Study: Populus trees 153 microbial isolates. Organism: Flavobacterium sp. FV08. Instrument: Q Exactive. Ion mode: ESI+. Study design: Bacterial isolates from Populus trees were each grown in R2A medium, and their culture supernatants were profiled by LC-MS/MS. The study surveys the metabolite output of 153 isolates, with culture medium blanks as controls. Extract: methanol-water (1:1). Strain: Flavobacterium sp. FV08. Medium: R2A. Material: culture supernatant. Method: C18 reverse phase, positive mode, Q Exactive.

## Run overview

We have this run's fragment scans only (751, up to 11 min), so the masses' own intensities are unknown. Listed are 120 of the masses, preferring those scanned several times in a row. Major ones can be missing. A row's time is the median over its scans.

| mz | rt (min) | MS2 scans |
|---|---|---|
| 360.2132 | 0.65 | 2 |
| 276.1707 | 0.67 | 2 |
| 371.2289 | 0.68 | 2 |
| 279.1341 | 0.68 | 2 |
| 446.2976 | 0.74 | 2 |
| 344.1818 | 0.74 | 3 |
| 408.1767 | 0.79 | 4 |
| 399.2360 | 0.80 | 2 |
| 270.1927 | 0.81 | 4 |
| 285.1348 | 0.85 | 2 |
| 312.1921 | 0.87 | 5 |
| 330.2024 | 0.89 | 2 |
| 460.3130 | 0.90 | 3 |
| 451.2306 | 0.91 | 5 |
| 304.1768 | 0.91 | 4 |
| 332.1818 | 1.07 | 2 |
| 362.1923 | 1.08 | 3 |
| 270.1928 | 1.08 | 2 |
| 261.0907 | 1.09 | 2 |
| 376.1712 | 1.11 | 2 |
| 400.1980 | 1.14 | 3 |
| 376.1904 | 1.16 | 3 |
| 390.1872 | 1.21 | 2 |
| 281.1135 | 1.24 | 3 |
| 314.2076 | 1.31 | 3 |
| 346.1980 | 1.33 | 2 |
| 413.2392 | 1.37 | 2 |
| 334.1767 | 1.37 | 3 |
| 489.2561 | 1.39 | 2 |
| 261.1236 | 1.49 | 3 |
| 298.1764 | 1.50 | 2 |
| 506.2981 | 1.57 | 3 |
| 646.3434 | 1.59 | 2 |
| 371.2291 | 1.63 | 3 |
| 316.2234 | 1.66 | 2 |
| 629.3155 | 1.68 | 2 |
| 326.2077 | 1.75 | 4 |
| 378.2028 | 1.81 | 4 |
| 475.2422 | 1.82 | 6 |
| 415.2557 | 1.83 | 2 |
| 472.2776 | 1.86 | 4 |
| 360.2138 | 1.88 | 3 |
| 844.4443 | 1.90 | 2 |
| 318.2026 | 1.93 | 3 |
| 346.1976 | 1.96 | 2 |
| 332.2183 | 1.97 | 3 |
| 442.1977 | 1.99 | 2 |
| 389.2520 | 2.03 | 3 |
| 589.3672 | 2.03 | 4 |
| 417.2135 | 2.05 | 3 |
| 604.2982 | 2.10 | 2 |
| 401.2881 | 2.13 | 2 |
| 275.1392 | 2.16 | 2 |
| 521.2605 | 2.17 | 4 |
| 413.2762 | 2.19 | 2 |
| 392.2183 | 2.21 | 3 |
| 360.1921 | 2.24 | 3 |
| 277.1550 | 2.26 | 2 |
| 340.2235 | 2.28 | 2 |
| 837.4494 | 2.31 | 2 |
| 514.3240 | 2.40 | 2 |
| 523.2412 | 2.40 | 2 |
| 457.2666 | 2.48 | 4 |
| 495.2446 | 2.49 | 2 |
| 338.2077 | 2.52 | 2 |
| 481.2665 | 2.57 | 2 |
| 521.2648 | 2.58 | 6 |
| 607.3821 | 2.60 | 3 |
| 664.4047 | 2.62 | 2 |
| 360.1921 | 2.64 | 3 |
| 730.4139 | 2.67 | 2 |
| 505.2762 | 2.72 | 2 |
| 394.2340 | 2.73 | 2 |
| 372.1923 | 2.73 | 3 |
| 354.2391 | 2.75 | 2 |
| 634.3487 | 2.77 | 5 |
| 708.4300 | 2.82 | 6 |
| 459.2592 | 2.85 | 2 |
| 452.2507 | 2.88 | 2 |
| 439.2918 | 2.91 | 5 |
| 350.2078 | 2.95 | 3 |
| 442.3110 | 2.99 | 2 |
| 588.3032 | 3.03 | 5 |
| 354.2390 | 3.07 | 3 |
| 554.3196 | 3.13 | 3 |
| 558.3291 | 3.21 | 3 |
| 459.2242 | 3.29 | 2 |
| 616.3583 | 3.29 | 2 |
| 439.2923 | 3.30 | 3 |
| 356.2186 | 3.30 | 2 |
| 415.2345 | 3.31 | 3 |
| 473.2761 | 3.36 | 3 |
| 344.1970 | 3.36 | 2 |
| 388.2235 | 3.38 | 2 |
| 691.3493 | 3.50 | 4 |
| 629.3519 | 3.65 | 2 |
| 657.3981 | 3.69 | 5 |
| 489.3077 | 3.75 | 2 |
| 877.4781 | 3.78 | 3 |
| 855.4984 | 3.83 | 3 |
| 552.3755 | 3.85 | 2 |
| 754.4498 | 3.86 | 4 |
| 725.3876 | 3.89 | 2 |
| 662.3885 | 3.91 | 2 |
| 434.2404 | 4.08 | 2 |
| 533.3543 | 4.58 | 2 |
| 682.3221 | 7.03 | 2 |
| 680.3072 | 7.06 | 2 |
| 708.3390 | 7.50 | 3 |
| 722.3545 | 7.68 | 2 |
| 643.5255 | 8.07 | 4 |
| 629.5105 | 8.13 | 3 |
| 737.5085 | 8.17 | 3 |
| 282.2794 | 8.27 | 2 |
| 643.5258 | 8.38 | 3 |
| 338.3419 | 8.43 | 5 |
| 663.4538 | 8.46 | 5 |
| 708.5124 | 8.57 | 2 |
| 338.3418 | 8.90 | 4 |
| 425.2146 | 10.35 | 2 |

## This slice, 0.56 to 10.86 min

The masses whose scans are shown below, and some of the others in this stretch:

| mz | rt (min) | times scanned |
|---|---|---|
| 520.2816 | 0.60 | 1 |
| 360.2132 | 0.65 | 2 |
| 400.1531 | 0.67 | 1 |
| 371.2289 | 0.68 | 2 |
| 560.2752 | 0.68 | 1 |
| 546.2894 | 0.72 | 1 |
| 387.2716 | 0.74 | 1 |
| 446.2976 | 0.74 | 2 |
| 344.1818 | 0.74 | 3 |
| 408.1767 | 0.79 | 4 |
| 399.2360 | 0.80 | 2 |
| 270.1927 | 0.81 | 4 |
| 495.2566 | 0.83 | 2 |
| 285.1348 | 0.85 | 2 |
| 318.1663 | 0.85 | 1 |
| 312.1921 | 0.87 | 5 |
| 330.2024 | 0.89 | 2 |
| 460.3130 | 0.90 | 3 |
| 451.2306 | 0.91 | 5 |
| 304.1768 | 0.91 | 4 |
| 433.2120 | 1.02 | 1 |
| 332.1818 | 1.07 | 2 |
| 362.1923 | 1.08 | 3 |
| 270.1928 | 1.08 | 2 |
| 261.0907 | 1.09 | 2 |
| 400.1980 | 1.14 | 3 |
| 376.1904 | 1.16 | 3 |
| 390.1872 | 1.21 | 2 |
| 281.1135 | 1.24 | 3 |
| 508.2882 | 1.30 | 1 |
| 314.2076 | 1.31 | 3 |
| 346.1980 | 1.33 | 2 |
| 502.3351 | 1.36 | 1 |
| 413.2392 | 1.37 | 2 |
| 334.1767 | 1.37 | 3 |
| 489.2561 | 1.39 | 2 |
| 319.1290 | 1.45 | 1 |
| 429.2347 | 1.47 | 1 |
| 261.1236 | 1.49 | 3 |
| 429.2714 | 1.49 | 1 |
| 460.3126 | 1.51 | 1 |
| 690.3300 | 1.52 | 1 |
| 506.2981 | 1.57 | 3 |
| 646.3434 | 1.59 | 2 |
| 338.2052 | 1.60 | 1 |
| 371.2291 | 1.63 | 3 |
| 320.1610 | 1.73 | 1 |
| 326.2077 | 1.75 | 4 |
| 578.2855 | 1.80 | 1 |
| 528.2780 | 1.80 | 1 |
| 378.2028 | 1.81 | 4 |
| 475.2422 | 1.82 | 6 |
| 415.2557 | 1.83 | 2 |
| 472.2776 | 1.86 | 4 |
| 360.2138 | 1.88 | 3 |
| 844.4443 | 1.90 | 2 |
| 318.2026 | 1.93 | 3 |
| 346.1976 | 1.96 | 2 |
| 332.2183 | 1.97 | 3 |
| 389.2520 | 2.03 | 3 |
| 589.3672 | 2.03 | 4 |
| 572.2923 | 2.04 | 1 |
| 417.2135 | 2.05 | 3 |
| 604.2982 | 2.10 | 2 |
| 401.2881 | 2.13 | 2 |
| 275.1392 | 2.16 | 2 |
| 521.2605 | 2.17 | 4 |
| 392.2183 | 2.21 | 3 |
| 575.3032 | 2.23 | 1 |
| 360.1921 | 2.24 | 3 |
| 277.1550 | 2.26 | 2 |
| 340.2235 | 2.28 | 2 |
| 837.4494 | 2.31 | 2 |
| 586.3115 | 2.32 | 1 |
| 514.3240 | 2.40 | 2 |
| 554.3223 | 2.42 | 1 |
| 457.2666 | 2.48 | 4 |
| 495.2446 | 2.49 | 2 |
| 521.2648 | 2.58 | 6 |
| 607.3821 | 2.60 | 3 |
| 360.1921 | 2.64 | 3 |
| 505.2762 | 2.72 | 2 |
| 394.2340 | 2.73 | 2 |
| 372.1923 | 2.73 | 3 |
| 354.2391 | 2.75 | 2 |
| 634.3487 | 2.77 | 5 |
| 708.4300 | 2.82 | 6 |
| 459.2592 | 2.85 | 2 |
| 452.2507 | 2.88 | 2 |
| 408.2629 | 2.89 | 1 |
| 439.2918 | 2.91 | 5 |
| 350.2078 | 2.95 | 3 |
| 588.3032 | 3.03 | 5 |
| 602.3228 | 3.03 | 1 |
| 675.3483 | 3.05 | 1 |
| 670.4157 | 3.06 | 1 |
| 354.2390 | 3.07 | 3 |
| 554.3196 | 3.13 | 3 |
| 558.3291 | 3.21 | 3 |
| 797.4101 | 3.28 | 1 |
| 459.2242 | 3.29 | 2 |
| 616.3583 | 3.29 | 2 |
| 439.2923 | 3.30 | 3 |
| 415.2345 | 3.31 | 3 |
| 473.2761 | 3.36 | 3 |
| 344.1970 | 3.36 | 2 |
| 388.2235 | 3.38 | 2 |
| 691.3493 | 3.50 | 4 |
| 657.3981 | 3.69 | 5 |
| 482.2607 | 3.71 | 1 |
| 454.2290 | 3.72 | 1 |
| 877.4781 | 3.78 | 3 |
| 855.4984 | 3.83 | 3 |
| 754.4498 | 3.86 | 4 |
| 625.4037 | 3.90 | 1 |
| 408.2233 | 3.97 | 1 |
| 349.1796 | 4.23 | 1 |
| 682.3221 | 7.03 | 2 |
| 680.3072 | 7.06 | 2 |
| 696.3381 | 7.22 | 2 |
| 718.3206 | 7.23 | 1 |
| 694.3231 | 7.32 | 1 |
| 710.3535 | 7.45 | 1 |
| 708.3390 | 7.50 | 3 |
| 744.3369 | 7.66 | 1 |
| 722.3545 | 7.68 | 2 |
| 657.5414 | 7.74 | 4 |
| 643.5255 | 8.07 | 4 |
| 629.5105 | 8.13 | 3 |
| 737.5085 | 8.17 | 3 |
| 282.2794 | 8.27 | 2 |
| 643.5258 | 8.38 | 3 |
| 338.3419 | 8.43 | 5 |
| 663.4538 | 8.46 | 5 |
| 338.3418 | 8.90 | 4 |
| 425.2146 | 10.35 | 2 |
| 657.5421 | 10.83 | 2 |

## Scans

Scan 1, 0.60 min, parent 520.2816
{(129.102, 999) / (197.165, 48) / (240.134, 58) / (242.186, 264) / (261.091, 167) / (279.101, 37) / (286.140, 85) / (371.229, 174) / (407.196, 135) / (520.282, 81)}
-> Likely formula C22H41N5O7S ([M+H]+, ion C22H42N5O7S+).
Peak assignments:
m/z 197.165 C11H21N2O+
m/z 240.134 C11H18N3O3+
m/z 242.186 C12H24N3O2+
m/z 286.140 C12H20N3O5+
m/z 371.229 C17H31N4O5+
m/z 407.196 C16H31N4O6S+
m/z 520.282 C22H42N5O7S+ (precursor)

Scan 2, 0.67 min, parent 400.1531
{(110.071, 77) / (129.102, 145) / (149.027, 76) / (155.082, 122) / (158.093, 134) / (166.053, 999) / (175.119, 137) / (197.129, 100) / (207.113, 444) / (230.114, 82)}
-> Likely formula C17H25N3O6S ([M+H]+, ion C17H26N3O6S+). Likely class: Polypeptides.
Ranked candidates for C17H25N3O6S [M+H]+:
CS(=O)CCC(NC(=O)C(Cc1ccccc1)NC(=O)C(N)CO)C(=O)O (in silico): 0.16
not listed: 0.84
Peak assignments:
m/z 110.071 C5H8N3+
m/z 149.027 C5H9O3S+
m/z 155.082 C7H11N2O2+
m/z 158.093 C6H12N3O2+
m/z 166.053 C5H12NO3S+
m/z 197.129 C10H17N2O2+
m/z 207.113 C11H15N2O2+
m/z 230.114 C9H16N3O4+

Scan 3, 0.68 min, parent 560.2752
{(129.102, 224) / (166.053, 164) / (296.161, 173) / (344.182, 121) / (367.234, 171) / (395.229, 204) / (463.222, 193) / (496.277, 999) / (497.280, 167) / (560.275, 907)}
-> Likely formula C24H41N5O8S ([M+H]+, ion C24H42N5O8S+).
Ranked candidates for C24H41N5O8S [M+H]+:
CC(C)C(NC(=O)C(NC(=O)C1CCCN1C(=O)C1CCCN1)C(C)O)C(=O)NC(CCS(C)=O)C(=O)O (in silico): 0.15
not listed: 0.85
Peak assignments:
m/z 166.053 C5H12NO3S+
m/z 296.161 C14H22N3O4+
m/z 344.182 C15H26N3O6+
m/z 395.229 C19H31N4O5+
m/z 463.222 C19H35N4O7S+ (loss of C5H7NO)
m/z 496.277 C23H38N5O7+ (loss of CH4OS)
m/z 560.275 C24H42N5O8S+ (precursor)

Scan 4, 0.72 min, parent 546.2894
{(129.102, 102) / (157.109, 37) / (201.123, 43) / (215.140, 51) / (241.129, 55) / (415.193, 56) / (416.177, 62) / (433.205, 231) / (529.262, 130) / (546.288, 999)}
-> Likely formula C22H39N7O9 ([M+H]+, ion C22H40N7O9+).
Peak assignments:
m/z 157.109 C6H13N4O+
m/z 201.123 C9H17N2O3+
m/z 215.140 C10H19N2O3+
m/z 241.129 C10H17N4O3+
m/z 415.193 C16H27N6O7+
m/z 416.177 C16H26N5O8+
m/z 433.205 C16H29N6O8+
m/z 529.262 C22H37N6O9+ (loss of NH3)
m/z 546.288 C22H40N7O9+ (precursor)

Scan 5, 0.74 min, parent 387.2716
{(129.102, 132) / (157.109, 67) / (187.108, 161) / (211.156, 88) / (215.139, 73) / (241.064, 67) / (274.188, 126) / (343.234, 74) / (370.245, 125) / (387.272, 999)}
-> Likely formula C17H34N6O4 ([M+H]+, ion C17H35N6O4+).
Peak assignments:
m/z 157.109 C6H13N4O+
m/z 187.108 C8H15N2O3+
m/z 211.156 C10H19N4O+
m/z 215.139 C10H19N2O3+
m/z 274.188 C11H24N5O3+
m/z 343.234 C16H31N4O4+ (loss of CH4N2)
m/z 370.245 C17H32N5O4+ (loss of NH3)
m/z 387.272 C17H35N6O4+ (precursor)

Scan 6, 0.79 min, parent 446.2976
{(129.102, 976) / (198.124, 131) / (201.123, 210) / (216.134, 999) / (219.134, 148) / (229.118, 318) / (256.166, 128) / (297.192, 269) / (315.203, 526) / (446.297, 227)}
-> Likely formula C20H39N5O6 ([M+H]+, ion C20H40N5O6+).
Peak assignments:
m/z 198.124 C9H16N3O2+
m/z 201.123 C9H17N2O3+
m/z 216.134 C9H18N3O3+
m/z 219.134 C9H19N2O4+
m/z 229.118 C10H17N2O4+
m/z 256.166 C12H22N3O3+
m/z 297.192 C14H25N4O3+
m/z 315.203 C14H27N4O4+
m/z 446.297 C20H40N5O6+ (precursor)

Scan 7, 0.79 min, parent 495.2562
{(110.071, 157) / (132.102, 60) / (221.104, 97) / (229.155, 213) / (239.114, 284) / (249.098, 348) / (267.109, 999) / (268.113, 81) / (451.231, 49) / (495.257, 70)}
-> Likely formula C22H34N6O7 ([M+H]+, ion C22H35N6O7+). Likely class: Polypeptides.
Peak assignments:
m/z 110.071 C5H8N3+
m/z 132.102 C6H14NO2+
m/z 221.104 C10H13N4O2+
m/z 229.155 C11H21N2O3+
m/z 239.114 C10H15N4O3+
m/z 249.098 C11H13N4O3+
m/z 267.109 C11H15N4O4+
m/z 451.231 C20H31N6O6+ (loss of C2H4O)
m/z 495.257 C22H35N6O7+ (precursor)

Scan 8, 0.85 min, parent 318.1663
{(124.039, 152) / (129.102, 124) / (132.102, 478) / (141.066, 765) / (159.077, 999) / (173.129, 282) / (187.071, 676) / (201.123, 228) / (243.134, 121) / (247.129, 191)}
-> Likely formula C13H23N3O6 ([M+H]+, ion C13H24N3O6+).
Peak assignments:
m/z 124.039 C6H6NO2+
m/z 132.102 C6H14NO2+
m/z 141.066 C6H9N2O2+
m/z 159.077 C6H11N2O3+
m/z 173.129 C8H17N2O2+
m/z 187.071 C7H11N2O4+
m/z 201.123 C9H17N2O3+
m/z 243.134 C11H19N2O4+ (loss of C2H5NO2)
m/z 247.129 C10H19N2O5+ (loss of C3H5NO)

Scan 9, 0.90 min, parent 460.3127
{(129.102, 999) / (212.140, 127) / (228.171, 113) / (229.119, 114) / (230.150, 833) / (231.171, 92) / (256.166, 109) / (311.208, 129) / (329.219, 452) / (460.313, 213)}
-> Likely formula C21H41N5O6 ([M+H]+, ion C21H42N5O6+).
Peak assignments:
m/z 212.140 C10H18N3O2+
m/z 228.171 C11H22N3O2+
m/z 229.119 C10H17N2O4+
m/z 230.150 C10H20N3O3+
m/z 231.171 C11H23N2O3+
m/z 256.166 C12H22N3O3+
m/z 311.208 C15H27N4O3+
m/z 329.219 C15H29N4O4+
m/z 460.313 C21H42N5O6+ (precursor)

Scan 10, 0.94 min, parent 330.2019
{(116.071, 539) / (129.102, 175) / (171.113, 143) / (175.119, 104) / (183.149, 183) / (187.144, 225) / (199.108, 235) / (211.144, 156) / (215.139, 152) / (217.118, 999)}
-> Likely formula C15H27N3O5 ([M+H]+, ion C15H28N3O5+).
Ranked candidates for C15H27N3O5 [M+H]+:
Ile-Pro-Thr, CCC(C)C(N)C(=O)N1CCCC1C(=O)NC(C(=O)O)C(C)O: 0.24
Leu-Pro-Thr, CC(C)CC(N)C(=O)N1CCCC1C(=O)NC(C(=O)O)C(C)O: 0.08
not listed: 0.68
Peak assignments:
m/z 116.071 C5H10NO2+
m/z 171.113 C8H15N2O2+
m/z 183.149 C10H19N2O+
m/z 187.144 C9H19N2O2+
m/z 199.108 C9H15N2O3+
m/z 211.144 C11H19N2O2+
m/z 215.139 C10H19N2O3+
m/z 217.118 C9H17N2O4+

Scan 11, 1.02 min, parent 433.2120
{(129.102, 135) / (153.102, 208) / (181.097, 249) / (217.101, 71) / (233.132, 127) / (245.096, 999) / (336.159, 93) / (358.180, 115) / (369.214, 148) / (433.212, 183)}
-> Likely formula C18H32N4O6S ([M+H]+, ion C18H33N4O6S+).
Peak assignments:
m/z 153.102 C8H13N2O+
m/z 181.097 C9H13N2O2+
m/z 245.096 C10H17N2O3S+
m/z 336.159 C13H26N3O5S+ (loss of C5H7NO)
m/z 358.180 C16H28N3O4S+ (loss of C2H5NO2)
m/z 369.214 C17H29N4O5+ (loss of CH4OS)
m/z 433.212 C18H33N4O6S+ (precursor)

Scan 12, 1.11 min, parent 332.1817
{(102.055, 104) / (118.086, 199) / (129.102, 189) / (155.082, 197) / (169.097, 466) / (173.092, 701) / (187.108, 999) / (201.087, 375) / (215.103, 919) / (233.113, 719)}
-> Likely formula C14H25N3O6 ([M+H]+, ion C14H26N3O6+).
Peak assignments:
m/z 102.055 C4H8NO2+
m/z 118.086 C5H12NO2+
m/z 155.082 C7H11N2O2+
m/z 169.097 C8H13N2O2+
m/z 173.092 C7H13N2O3+
m/z 187.108 C8H15N2O3+
m/z 201.087 C8H13N2O4+
m/z 215.103 C9H15N2O4+
m/z 233.113 C9H17N2O5+ (loss of C5H9NO)

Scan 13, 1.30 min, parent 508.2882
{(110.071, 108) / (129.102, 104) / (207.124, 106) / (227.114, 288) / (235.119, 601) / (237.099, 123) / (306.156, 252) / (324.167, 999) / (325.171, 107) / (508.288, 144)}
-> Likely formula C23H37N7O6 ([M+H]+, ion C23H38N7O6+).
Ranked candidates for C23H37N7O6 [M+H]+:
CC(C)CC(NC(=O)C(C)N)C(=O)N1CCCC1C(=O)NC(Cc1c[nH]cn1)C(=O)NC(C)C(=O)O: 0.18
CCC(C)C(NC(=O)C(C)N)C(=O)N1CCCC1C(=O)NC(Cc1cnc[nH]1)C(=O)NC(C)C(=O)O (in silico): 0.03
not listed: 0.79
Peak assignments:
m/z 110.071 C5H8N3+
m/z 207.124 C10H15N4O+
m/z 227.114 C9H15N4O3+
m/z 235.119 C11H15N4O2+
m/z 237.099 C10H13N4O3+
m/z 306.156 C14H20N5O3+
m/z 324.167 C14H22N5O4+
m/z 508.288 C23H38N7O6+ (precursor)

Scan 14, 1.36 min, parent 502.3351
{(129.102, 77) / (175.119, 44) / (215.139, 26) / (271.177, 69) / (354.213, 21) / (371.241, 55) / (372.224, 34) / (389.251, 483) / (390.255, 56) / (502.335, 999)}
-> Likely formula C22H43N7O6 ([M+H]+, ion C22H44N7O6+).
Peak assignments:
m/z 175.119 C6H15N4O2+
m/z 215.139 C10H19N2O3+
m/z 271.177 C12H23N4O3+
m/z 354.213 C16H28N5O4+
m/z 371.241 C16H31N6O4+
m/z 372.224 C16H30N5O5+
m/z 389.251 C16H33N6O5+
m/z 502.335 C22H44N7O6+ (precursor)

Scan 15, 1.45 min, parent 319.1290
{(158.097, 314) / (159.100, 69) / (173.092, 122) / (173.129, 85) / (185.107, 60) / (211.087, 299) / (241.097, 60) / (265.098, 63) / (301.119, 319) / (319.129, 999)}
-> Ion formula probably C16H19N2O5+.
Peak assignments:
m/z 158.097 C11H12N+
m/z 173.092 C7H13N2O3+
m/z 185.107 C12H13N2+
m/z 211.087 C13H11N2O+
m/z 241.097 C14H13N2O2+ (loss of C2H6O3)
m/z 265.098 C16H13N2O2+ (loss of 3 H2O)
m/z 301.119 C16H17N2O4+ (loss of H2O)
m/z 319.129 C16H19N2O5+ (precursor)

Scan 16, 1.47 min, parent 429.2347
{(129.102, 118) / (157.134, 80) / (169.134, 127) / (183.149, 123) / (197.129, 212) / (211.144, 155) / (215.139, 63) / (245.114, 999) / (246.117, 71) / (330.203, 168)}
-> Likely formula C19H32N4O7 ([M+H]+, ion C19H33N4O7+).
Peak assignments:
m/z 157.134 C8H17N2O+
m/z 169.134 C9H17N2O+
m/z 183.149 C10H19N2O+
m/z 197.129 C10H17N2O2+
m/z 211.144 C11H19N2O2+
m/z 215.139 C10H19N2O3+
m/z 245.114 C10H17N2O5+
m/z 330.203 C15H28N3O5+ (loss of C4H5NO2)

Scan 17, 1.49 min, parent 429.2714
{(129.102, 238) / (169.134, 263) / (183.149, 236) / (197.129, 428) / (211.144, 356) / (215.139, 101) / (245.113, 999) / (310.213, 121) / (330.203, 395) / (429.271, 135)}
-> The ion is C20H37N4O6+.
Peak assignments:
m/z 169.134 C9H17N2O+
m/z 183.149 C10H19N2O+
m/z 197.129 C10H17N2O2+
m/z 211.144 C11H19N2O2+
m/z 215.139 C10H19N2O3+
m/z 245.113 C10H17N2O5+
m/z 310.213 C16H28N3O3+
m/z 330.203 C15H28N3O5+ (loss of C5H9NO)
m/z 429.271 C20H37N4O6+ (precursor)

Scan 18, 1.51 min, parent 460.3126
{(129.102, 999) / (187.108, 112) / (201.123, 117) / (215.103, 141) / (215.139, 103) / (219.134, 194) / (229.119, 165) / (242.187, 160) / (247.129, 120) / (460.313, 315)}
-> Likely formula C21H41N5O6 ([M+H]+, ion C21H42N5O6+).
Peak assignments:
m/z 187.108 C8H15N2O3+
m/z 201.123 C9H17N2O3+
m/z 215.103 C9H15N2O4+
m/z 215.139 C10H19N2O3+
m/z 219.134 C9H19N2O4+
m/z 229.119 C10H17N2O4+
m/z 242.187 C12H24N3O2+
m/z 247.129 C10H19N2O5+
m/z 460.313 C21H42N5O6+ (precursor)

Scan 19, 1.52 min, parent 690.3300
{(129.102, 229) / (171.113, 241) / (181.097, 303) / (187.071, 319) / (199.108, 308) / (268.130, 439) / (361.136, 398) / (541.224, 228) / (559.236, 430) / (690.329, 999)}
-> Ion formula probably C28H48N7O13+.
Peak assignments:
m/z 171.113 C8H15N2O2+
m/z 181.097 C9H13N2O2+
m/z 187.071 C7H11N2O4+
m/z 199.108 C9H15N2O3+
m/z 361.136 C13H21N4O8+
m/z 541.224 C22H33N6O10+
m/z 559.236 C22H35N6O11+
m/z 690.329 C28H48N7O13+ (precursor)

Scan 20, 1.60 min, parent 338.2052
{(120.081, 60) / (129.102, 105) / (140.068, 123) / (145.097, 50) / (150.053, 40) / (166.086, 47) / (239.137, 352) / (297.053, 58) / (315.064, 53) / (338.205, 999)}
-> Ion formula probably C15H29N3NaO4+.
Peak assignments:
m/z 140.068 C5H11NNaO2+
m/z 145.097 C6H13N2O2+
m/z 150.053 C6H9NNaO2+
m/z 166.086 C9H12NO2+
m/z 239.137 C10H20N2NaO3+ (loss of C5H9NO)
m/z 338.205 C15H29N3NaO4+ (precursor)

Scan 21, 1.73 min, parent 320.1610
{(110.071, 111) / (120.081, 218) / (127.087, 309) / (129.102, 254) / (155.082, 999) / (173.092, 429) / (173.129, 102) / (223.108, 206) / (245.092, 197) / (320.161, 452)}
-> [M+H]+ of C16H21N3O4; a weak lead is Pro-Gly-Phe, O=C(CNC(=O)C1CCCN1)NC(Cc1ccccc1)C(=O)O or something close to it.
Peak assignments:
m/z 110.071 C5H8N3+
m/z 127.087 C6H11N2O+
m/z 155.082 C7H11N2O2+
m/z 173.092 C7H13N2O3+
m/z 173.129 C8H17N2O2+
m/z 223.108 C11H15N2O3+ (loss of C5H7NO)
m/z 245.092 C13H13N2O3+ (loss of C3H9NO)
m/z 320.161 C16H22N3O4+ (precursor)

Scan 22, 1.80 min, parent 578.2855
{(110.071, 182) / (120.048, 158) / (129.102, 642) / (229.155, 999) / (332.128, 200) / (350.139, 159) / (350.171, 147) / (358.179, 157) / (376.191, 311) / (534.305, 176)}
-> Likely formula C24H43N5O9S ([M+H]+, ion C24H44N5O9S+). This scan alone may not settle the call.
Peak assignments:
m/z 110.071 C5H8N3+
m/z 120.048 C4H10NOS+
m/z 229.155 C11H21N2O3+
m/z 332.128 C13H22N3O5S+
m/z 350.139 C13H24N3O6S+
m/z 350.171 C17H24N3O5+
m/z 358.179 C16H28N3O4S+
m/z 376.191 C16H30N3O5S+

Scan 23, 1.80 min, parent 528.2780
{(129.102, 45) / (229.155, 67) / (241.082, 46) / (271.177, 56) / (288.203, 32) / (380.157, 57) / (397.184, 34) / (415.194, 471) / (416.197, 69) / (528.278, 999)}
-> Likely formula C22H37N7O8 ([M+H]+, ion C22H38N7O8+).
Peak assignments:
m/z 229.155 C11H21N2O3+
m/z 241.082 C10H13N2O5+
m/z 271.177 C12H23N4O3+
m/z 288.203 C12H26N5O3+
m/z 380.157 C16H22N5O6+
m/z 397.184 C16H25N6O6+
m/z 415.194 C16H27N6O7+
m/z 528.278 C22H38N7O8+ (precursor)

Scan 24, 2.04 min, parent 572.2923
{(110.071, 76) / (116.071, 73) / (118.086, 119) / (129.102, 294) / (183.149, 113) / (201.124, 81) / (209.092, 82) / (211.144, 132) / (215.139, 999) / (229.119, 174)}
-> Likely formula C25H41N5O10 ([M+H]+, ion C25H42N5O10+). This scan alone may not settle the call.
Peak assignments:
m/z 110.071 C5H8N3+
m/z 116.071 C5H10NO2+
m/z 118.086 C5H12NO2+
m/z 183.149 C10H19N2O+
m/z 201.124 C9H17N2O3+
m/z 209.092 C10H13N2O3+
m/z 211.144 C11H19N2O2+
m/z 215.139 C10H19N2O3+
m/z 229.119 C10H17N2O4+

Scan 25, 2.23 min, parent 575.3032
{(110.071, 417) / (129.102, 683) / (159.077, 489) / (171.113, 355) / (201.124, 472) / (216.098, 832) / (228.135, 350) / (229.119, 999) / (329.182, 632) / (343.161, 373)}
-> Small ions: 171.113 C8H15N2O2+, 159.077 C6H11N2O3+, 110.071 C5H8N3+. Formula candidates: C24H43N6O10+ 0.42. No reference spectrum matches.

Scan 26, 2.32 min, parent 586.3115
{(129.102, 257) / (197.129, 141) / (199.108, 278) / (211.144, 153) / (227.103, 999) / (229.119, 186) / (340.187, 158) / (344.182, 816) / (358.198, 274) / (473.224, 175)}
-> Likely formula C26H43N5O10 ([M+H]+, ion C26H44N5O10+).
Peak assignments:
m/z 197.129 C10H17N2O2+
m/z 199.108 C9H15N2O3+
m/z 211.144 C11H19N2O2+
m/z 227.103 C10H15N2O4+
m/z 229.119 C10H17N2O4+
m/z 340.187 C16H26N3O5+
m/z 344.182 C15H26N3O6+
m/z 358.198 C16H28N3O6+
m/z 473.224 C20H33N4O9+

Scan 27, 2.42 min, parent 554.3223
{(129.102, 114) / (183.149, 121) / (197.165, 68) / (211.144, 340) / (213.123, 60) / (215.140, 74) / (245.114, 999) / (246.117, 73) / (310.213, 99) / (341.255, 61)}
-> Formula candidates: C31H44N3O6+ 0.44. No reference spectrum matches.

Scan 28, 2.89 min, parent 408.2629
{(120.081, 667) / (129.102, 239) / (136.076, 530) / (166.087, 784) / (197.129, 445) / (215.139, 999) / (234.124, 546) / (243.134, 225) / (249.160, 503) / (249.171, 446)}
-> Small ions: 136.076 C8H10NO+. No confident formula. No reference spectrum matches.

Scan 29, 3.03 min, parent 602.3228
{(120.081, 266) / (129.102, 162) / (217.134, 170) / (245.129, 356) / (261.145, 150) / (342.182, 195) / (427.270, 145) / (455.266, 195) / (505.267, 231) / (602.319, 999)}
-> No confident formula. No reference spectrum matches.

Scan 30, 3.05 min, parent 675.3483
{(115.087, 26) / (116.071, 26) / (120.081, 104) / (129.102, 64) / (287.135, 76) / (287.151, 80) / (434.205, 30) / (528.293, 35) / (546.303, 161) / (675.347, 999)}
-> Small ions: 116.071 C5H10NO2+, 115.087 C5H11N2O+. No confident formula. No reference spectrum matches.

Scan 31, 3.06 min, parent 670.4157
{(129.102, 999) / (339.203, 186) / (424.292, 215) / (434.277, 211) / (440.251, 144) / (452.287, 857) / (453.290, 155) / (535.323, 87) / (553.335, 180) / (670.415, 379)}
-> Likely formula C31H55N7O9 ([M+H]+, ion C31H56N7O9+).
Peak assignments:
m/z 339.203 C16H27N4O4+
m/z 440.251 C20H34N5O6+
m/z 535.323 C26H43N6O6+
m/z 553.335 C26H45N6O7+
m/z 670.415 C31H56N7O9+ (precursor)

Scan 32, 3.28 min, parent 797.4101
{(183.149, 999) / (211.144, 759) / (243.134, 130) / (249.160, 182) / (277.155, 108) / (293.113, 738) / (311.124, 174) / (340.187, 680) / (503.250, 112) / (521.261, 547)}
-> Likely formula C40H56N6O11 ([M+H]+, ion C40H57N6O11+).
Peak assignments:
m/z 183.149 C10H19N2O+
m/z 211.144 C11H19N2O2+
m/z 243.134 C11H19N2O4+
m/z 249.160 C14H21N2O2+
m/z 277.155 C15H21N2O3+
m/z 293.113 C14H17N2O5+
m/z 311.124 C14H19N2O6+
m/z 340.187 C16H26N3O5+
m/z 521.261 C25H37N4O8+

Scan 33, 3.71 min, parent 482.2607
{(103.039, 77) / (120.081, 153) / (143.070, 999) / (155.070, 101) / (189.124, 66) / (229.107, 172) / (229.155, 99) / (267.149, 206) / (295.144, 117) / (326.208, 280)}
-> Small ions: 155.070 C8H11O3+, 143.070 C7H11O3+, 103.039 C4H7O3+. No confident formula. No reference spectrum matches.

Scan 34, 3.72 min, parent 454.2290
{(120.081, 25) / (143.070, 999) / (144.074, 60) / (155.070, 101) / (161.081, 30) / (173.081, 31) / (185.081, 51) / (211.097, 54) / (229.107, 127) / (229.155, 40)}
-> Small ions: 155.070 C8H11O3+, 143.070 C7H11O3+. No confident formula. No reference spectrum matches.

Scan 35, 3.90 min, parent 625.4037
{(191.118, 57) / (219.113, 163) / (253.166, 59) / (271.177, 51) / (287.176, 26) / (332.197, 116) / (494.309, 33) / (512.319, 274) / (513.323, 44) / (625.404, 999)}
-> No confident formula. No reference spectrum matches.

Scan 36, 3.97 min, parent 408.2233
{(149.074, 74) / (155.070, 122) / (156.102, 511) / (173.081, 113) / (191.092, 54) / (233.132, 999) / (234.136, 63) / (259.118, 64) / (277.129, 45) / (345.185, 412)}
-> The ion is C18H34NO9+. This scan alone may not settle the call. Much of the strong signal is not assigned to this ion.

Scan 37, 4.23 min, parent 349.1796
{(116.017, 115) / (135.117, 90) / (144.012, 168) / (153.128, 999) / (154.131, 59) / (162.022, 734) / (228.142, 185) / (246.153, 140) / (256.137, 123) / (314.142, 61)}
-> Likely formula C15H28N2O5S ([M+H]+, ion C15H29N2O5S+).
Peak assignments:
m/z 116.017 C4H6NOS+
m/z 135.117 C10H15+
m/z 144.012 C5H6NO2S+
m/z 153.128 C10H17O+
m/z 162.022 C5H8NO3S+
m/z 228.142 C12H22NOS+
m/z 246.153 C12H24NO2S+
m/z 256.137 C13H22NO2S+ (loss of C2H7NO3)
m/z 314.142 C15H24NO4S+ (loss of H2O + NH3)

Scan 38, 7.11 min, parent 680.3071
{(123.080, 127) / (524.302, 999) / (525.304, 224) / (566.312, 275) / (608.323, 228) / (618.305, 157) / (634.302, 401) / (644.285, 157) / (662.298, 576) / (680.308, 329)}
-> Losses from the precursor: H2O to 662.298, 2 H2O to 644.285, CH2O2 to 634.302. Small ions: 123.080 C8H11O+. Formula candidates: C38H45ClF2N3O4+ 0.50; C37H45F2N3O5P+ 0.50. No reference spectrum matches.

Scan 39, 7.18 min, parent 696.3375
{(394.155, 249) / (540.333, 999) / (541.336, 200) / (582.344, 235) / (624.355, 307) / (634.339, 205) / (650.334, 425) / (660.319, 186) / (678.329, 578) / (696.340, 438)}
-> Losses from the precursor: 2 H2O to 660.319, CH2O2 to 650.334. No confident formula. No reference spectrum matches.

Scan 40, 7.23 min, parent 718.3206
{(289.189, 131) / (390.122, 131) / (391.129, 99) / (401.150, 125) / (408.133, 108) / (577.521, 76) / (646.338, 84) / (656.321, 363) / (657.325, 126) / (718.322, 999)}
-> No confident formula. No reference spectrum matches.

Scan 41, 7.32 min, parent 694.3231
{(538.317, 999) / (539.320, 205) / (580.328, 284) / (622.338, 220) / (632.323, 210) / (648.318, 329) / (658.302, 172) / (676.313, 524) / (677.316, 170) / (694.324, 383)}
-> Losses from the precursor: H2O to 676.313, 2 H2O to 658.302, CH2O2 to 648.318. No confident formula. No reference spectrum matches.

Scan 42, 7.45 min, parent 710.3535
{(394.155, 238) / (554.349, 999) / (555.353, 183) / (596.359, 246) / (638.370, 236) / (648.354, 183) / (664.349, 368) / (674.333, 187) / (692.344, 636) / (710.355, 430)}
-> Losses from the precursor: H2O to 692.344, 2 H2O to 674.333, CH2O2 to 664.349. No confident formula. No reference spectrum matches.

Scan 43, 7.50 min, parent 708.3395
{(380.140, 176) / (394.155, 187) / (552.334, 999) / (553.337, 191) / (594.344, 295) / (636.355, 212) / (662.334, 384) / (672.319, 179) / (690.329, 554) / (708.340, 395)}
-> Losses from the precursor: H2O to 690.329, 2 H2O to 672.319, CH2O2 to 662.334. No confident formula. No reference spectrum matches.

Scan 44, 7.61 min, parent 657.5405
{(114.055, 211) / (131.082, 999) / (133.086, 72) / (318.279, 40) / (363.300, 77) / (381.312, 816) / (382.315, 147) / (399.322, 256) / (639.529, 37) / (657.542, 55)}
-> Likely formula C37H72N2O7 ([M+H]+, ion C37H73N2O7+).
Peak assignments:
m/z 114.055 C5H8NO2+
m/z 131.082 C5H11N2O2+
m/z 318.279 C21H36NO+
m/z 381.312 C22H41N2O3+
m/z 399.322 C22H43N2O4+
m/z 657.542 C37H73N2O7+ (precursor)

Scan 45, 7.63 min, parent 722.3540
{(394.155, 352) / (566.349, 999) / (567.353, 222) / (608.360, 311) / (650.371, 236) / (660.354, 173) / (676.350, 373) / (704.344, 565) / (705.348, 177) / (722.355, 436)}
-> Losses from the precursor: H2O to 704.344, CH2O2 to 676.350. Formula candidates: C41H51ClF2N3O4+ 0.49. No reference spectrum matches.

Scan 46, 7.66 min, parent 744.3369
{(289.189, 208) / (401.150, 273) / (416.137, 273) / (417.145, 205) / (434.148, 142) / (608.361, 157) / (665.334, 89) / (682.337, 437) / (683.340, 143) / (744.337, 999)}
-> No confident formula. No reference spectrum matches.

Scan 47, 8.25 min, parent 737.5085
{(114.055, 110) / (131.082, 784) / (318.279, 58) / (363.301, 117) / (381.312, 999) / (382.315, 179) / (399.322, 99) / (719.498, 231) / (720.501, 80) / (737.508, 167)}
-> Losses from the precursor: H2O to 719.498. Small ions: 131.082 C5H11N2O2+, 114.055 C5H8NO2+. No confident formula. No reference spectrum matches.

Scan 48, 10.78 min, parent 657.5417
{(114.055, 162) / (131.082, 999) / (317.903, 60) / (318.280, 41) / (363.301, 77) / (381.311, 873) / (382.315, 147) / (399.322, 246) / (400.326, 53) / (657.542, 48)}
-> Likely formula C37H72N2O7 ([M+H]+, ion C37H73N2O7+).
Peak assignments:
m/z 114.055 C5H8NO2+
m/z 131.082 C5H11N2O2+
m/z 318.280 C21H36NO+
m/z 381.311 C22H41N2O3+
m/z 399.322 C22H43N2O4+
m/z 657.542 C37H73N2O7+ (precursor)

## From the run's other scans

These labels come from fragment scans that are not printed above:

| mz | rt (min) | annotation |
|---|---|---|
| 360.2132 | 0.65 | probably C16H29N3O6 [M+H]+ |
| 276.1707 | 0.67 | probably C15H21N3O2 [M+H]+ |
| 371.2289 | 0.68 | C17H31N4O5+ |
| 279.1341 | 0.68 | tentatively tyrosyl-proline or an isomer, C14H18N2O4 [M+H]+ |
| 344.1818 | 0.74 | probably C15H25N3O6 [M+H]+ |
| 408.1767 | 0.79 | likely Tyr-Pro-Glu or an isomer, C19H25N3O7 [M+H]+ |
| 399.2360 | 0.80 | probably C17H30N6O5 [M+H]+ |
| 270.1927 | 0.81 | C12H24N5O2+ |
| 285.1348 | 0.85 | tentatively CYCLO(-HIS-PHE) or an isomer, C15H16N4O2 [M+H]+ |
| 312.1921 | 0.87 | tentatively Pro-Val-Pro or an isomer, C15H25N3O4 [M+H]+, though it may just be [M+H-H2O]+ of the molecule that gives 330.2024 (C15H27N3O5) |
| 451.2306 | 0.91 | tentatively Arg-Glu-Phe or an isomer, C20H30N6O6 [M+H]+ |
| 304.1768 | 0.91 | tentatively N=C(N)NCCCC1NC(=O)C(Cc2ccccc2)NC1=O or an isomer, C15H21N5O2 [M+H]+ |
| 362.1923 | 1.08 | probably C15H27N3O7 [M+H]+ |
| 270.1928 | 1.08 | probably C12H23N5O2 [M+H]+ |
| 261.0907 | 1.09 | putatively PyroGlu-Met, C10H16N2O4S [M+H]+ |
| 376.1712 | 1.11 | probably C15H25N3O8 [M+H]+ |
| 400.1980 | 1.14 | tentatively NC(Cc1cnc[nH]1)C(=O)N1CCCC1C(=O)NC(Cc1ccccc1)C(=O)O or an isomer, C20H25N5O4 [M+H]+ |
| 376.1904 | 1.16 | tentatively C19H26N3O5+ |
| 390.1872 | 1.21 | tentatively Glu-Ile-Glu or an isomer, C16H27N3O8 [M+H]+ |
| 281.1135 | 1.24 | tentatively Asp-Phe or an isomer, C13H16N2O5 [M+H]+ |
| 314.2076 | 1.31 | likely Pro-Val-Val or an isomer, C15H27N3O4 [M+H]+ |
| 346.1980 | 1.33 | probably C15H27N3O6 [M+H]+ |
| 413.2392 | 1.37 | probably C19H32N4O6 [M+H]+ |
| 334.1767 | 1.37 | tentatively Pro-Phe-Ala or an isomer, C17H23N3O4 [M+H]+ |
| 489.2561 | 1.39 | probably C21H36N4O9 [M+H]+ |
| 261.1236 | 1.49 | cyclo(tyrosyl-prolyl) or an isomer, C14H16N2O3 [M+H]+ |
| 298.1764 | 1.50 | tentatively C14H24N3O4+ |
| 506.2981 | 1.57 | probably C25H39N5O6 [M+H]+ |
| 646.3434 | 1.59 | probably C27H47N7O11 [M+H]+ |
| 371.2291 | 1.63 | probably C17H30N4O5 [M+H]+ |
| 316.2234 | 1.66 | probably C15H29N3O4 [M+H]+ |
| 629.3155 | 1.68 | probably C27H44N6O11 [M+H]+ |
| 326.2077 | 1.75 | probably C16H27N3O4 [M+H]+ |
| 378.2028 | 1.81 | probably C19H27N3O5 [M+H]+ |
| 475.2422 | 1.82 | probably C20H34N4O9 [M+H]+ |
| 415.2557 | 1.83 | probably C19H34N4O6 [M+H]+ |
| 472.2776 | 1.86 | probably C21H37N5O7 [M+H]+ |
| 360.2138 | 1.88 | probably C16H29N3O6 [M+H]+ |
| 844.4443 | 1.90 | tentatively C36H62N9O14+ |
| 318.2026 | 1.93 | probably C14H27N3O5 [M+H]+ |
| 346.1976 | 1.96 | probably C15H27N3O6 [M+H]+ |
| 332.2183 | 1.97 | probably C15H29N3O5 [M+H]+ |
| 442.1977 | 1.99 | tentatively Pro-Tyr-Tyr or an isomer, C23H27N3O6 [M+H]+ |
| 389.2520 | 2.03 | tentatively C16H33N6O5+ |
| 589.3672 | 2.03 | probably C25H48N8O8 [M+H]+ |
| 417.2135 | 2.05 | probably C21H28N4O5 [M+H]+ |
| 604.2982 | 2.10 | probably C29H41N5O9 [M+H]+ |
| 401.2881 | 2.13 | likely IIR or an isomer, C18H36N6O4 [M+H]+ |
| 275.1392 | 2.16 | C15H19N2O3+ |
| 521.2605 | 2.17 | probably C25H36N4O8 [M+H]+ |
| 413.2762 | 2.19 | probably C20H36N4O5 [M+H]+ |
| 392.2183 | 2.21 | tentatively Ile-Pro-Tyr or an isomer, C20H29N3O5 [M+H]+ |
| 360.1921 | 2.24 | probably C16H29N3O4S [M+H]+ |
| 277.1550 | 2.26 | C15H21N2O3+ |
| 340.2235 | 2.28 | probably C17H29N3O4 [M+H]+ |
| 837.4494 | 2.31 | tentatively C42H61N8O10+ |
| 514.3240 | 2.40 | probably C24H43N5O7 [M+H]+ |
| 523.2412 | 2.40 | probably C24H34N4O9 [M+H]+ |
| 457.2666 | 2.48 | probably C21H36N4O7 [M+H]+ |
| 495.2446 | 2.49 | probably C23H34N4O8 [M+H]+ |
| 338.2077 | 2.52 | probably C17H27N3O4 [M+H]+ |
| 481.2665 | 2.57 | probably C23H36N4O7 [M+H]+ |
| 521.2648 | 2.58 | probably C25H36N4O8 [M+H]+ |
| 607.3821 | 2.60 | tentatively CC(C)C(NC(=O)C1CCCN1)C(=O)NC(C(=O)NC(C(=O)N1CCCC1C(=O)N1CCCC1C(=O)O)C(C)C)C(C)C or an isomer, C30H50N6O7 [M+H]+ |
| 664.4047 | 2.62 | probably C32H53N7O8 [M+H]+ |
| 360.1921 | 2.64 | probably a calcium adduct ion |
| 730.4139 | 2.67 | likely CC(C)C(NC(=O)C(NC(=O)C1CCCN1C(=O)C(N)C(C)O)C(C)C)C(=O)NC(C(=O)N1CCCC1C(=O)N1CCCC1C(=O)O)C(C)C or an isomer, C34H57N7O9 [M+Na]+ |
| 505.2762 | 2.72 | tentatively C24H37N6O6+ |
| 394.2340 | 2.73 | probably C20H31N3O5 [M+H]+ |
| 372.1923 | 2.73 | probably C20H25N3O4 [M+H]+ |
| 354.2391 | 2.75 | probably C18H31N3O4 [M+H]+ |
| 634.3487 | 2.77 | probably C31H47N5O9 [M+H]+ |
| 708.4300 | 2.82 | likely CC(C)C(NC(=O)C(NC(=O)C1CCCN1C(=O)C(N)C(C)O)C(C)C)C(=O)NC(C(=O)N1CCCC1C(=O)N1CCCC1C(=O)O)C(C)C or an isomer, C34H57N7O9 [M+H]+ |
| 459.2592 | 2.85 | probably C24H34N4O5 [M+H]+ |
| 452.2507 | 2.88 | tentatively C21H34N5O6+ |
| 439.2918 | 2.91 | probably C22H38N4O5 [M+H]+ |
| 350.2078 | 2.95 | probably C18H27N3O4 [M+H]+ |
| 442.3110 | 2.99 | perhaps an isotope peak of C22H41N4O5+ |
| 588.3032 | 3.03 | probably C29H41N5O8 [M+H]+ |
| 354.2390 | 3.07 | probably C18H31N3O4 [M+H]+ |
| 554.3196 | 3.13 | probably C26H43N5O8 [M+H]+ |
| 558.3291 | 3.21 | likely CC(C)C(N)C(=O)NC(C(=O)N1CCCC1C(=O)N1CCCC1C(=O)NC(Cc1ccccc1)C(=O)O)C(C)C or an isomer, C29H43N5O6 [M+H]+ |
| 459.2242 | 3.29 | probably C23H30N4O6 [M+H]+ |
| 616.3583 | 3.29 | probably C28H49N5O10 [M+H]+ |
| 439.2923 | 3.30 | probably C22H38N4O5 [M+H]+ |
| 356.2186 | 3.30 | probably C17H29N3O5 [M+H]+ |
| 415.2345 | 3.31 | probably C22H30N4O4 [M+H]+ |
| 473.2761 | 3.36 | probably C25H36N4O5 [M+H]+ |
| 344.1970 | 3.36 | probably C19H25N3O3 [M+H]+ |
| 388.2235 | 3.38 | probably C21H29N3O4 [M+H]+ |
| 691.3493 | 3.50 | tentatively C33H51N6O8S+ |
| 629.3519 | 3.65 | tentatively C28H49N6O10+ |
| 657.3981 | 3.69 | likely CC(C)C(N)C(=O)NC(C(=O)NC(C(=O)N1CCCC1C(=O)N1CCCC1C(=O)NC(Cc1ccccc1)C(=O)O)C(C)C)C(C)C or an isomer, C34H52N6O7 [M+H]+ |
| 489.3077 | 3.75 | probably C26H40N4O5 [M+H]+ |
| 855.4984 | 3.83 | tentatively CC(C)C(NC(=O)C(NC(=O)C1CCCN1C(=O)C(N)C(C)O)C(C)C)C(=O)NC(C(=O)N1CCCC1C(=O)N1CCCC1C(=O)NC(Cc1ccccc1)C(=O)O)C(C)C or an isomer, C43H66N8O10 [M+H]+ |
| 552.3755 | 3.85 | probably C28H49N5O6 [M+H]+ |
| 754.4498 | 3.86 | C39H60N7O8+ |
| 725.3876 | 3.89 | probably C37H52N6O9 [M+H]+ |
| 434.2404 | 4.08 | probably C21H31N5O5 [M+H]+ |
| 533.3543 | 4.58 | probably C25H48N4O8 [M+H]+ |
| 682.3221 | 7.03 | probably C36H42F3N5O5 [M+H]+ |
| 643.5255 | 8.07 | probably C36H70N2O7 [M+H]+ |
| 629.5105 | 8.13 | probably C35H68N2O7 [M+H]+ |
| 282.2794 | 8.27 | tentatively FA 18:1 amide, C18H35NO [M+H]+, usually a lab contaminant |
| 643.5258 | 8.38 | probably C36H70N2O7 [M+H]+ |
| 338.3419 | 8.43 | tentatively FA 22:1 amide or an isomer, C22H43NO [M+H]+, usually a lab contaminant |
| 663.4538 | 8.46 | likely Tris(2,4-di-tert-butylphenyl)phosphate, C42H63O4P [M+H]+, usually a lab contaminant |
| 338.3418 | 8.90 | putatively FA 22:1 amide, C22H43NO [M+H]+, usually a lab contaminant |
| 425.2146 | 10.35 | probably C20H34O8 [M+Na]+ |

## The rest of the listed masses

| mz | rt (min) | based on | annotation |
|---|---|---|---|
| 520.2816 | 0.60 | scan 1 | probably C22H41N5O7S [M+H]+ |
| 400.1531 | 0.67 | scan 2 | probably C17H25N3O6S [M+H]+ |
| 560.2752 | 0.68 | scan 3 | probably C24H41N5O8S [M+H]+ |
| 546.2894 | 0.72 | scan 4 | probably C22H39N7O9 [M+H]+ |
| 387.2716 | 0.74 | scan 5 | probably C17H34N6O4 [M+H]+ |
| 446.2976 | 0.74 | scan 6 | probably C20H39N5O6 [M+H]+ |
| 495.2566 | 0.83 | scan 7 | probably C22H34N6O7 [M+H]+ |
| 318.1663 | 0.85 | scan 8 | probably C13H23N3O6 [M+H]+ |
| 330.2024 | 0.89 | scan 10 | probably C15H27N3O5 [M+H]+ |
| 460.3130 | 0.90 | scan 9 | probably C21H41N5O6 [M+H]+ |
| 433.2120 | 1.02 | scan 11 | probably C18H32N4O6S [M+H]+ |
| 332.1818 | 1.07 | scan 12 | probably C14H25N3O6 [M+H]+ |
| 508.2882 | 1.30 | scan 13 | probably C23H37N7O6 [M+H]+ |
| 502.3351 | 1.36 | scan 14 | probably C22H43N7O6 [M+H]+ |
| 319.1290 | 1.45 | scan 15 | tentatively C16H19N2O5+ |
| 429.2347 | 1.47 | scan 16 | probably C19H32N4O7 [M+H]+ |
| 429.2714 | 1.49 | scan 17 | C20H37N4O6+ |
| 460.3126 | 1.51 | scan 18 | probably C21H41N5O6 [M+H]+ |
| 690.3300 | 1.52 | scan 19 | tentatively C28H48N7O13+ |
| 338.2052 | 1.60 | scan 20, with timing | probably [M+Na]+ of the molecule that gives 316.2234 (C15H29N3O4) |
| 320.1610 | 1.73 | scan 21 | tentatively Pro-Gly-Phe or an isomer, C16H21N3O4 [M+H]+ |
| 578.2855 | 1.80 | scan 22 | probably C24H43N5O9S [M+H]+ |
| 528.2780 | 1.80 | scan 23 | probably C22H37N7O8 [M+H]+ |
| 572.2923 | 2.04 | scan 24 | probably C25H41N5O10 [M+H]+ |
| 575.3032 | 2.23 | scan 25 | unknown |
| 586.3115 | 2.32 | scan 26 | probably C26H43N5O10 [M+H]+ |
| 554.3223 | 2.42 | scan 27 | unknown |
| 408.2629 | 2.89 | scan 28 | unknown |
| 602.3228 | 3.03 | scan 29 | unknown |
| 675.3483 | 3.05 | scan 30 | unknown |
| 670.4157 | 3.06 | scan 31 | probably C31H55N7O9 [M+H]+ |
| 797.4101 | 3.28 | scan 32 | probably C40H56N6O11 [M+H]+ |
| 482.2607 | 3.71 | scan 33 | unknown |
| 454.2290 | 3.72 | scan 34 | unknown |
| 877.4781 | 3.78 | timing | probably [M+Na]+ of the molecule that gives 855.4984 (C43H66N8O10) |
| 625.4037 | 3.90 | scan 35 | unknown |
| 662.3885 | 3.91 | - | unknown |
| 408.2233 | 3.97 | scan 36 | probably C18H34NO9+ (the spectrum may be mixed) |
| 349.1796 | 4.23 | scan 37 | probably C15H28N2O5S [M+H]+ |
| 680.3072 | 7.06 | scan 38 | unknown |
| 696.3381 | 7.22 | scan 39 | unknown |
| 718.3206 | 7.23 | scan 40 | unknown |
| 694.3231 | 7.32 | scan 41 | unknown |
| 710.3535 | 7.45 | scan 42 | unknown |
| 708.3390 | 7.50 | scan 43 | unknown |
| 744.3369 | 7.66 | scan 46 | unknown |
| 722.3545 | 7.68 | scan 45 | unknown |
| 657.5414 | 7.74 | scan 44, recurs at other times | probably C37H72N2O7 [M+H]+ (perhaps background, or a peak's tail) |
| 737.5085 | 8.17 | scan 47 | unknown |
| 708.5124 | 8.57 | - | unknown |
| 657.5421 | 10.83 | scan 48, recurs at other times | probably C37H72N2O7 [M+H]+ (perhaps background, or a peak's tail) |

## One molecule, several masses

- At 1.66 min, 2 masses probably come from one molecule, C15H29N3O4: 316.2234 [M+H]+ and 338.2052 [M+Na]+.
- At 3.83 min, 2 masses probably come from one molecule, tentatively CC(C)C(NC(=O)C(NC(=O)C1CCCN1C(=O)C(N)C(C)O)C(C)C)C(=O)NC(C(=O)N1CCCC1C(=O)N1CCCC1C(=O)NC(Cc1ccccc1)C(=O)O)C(C)C or an isomer (C43H66N8O10): 855.4984 [M+H]+ and 877.4781 [M+Na]+.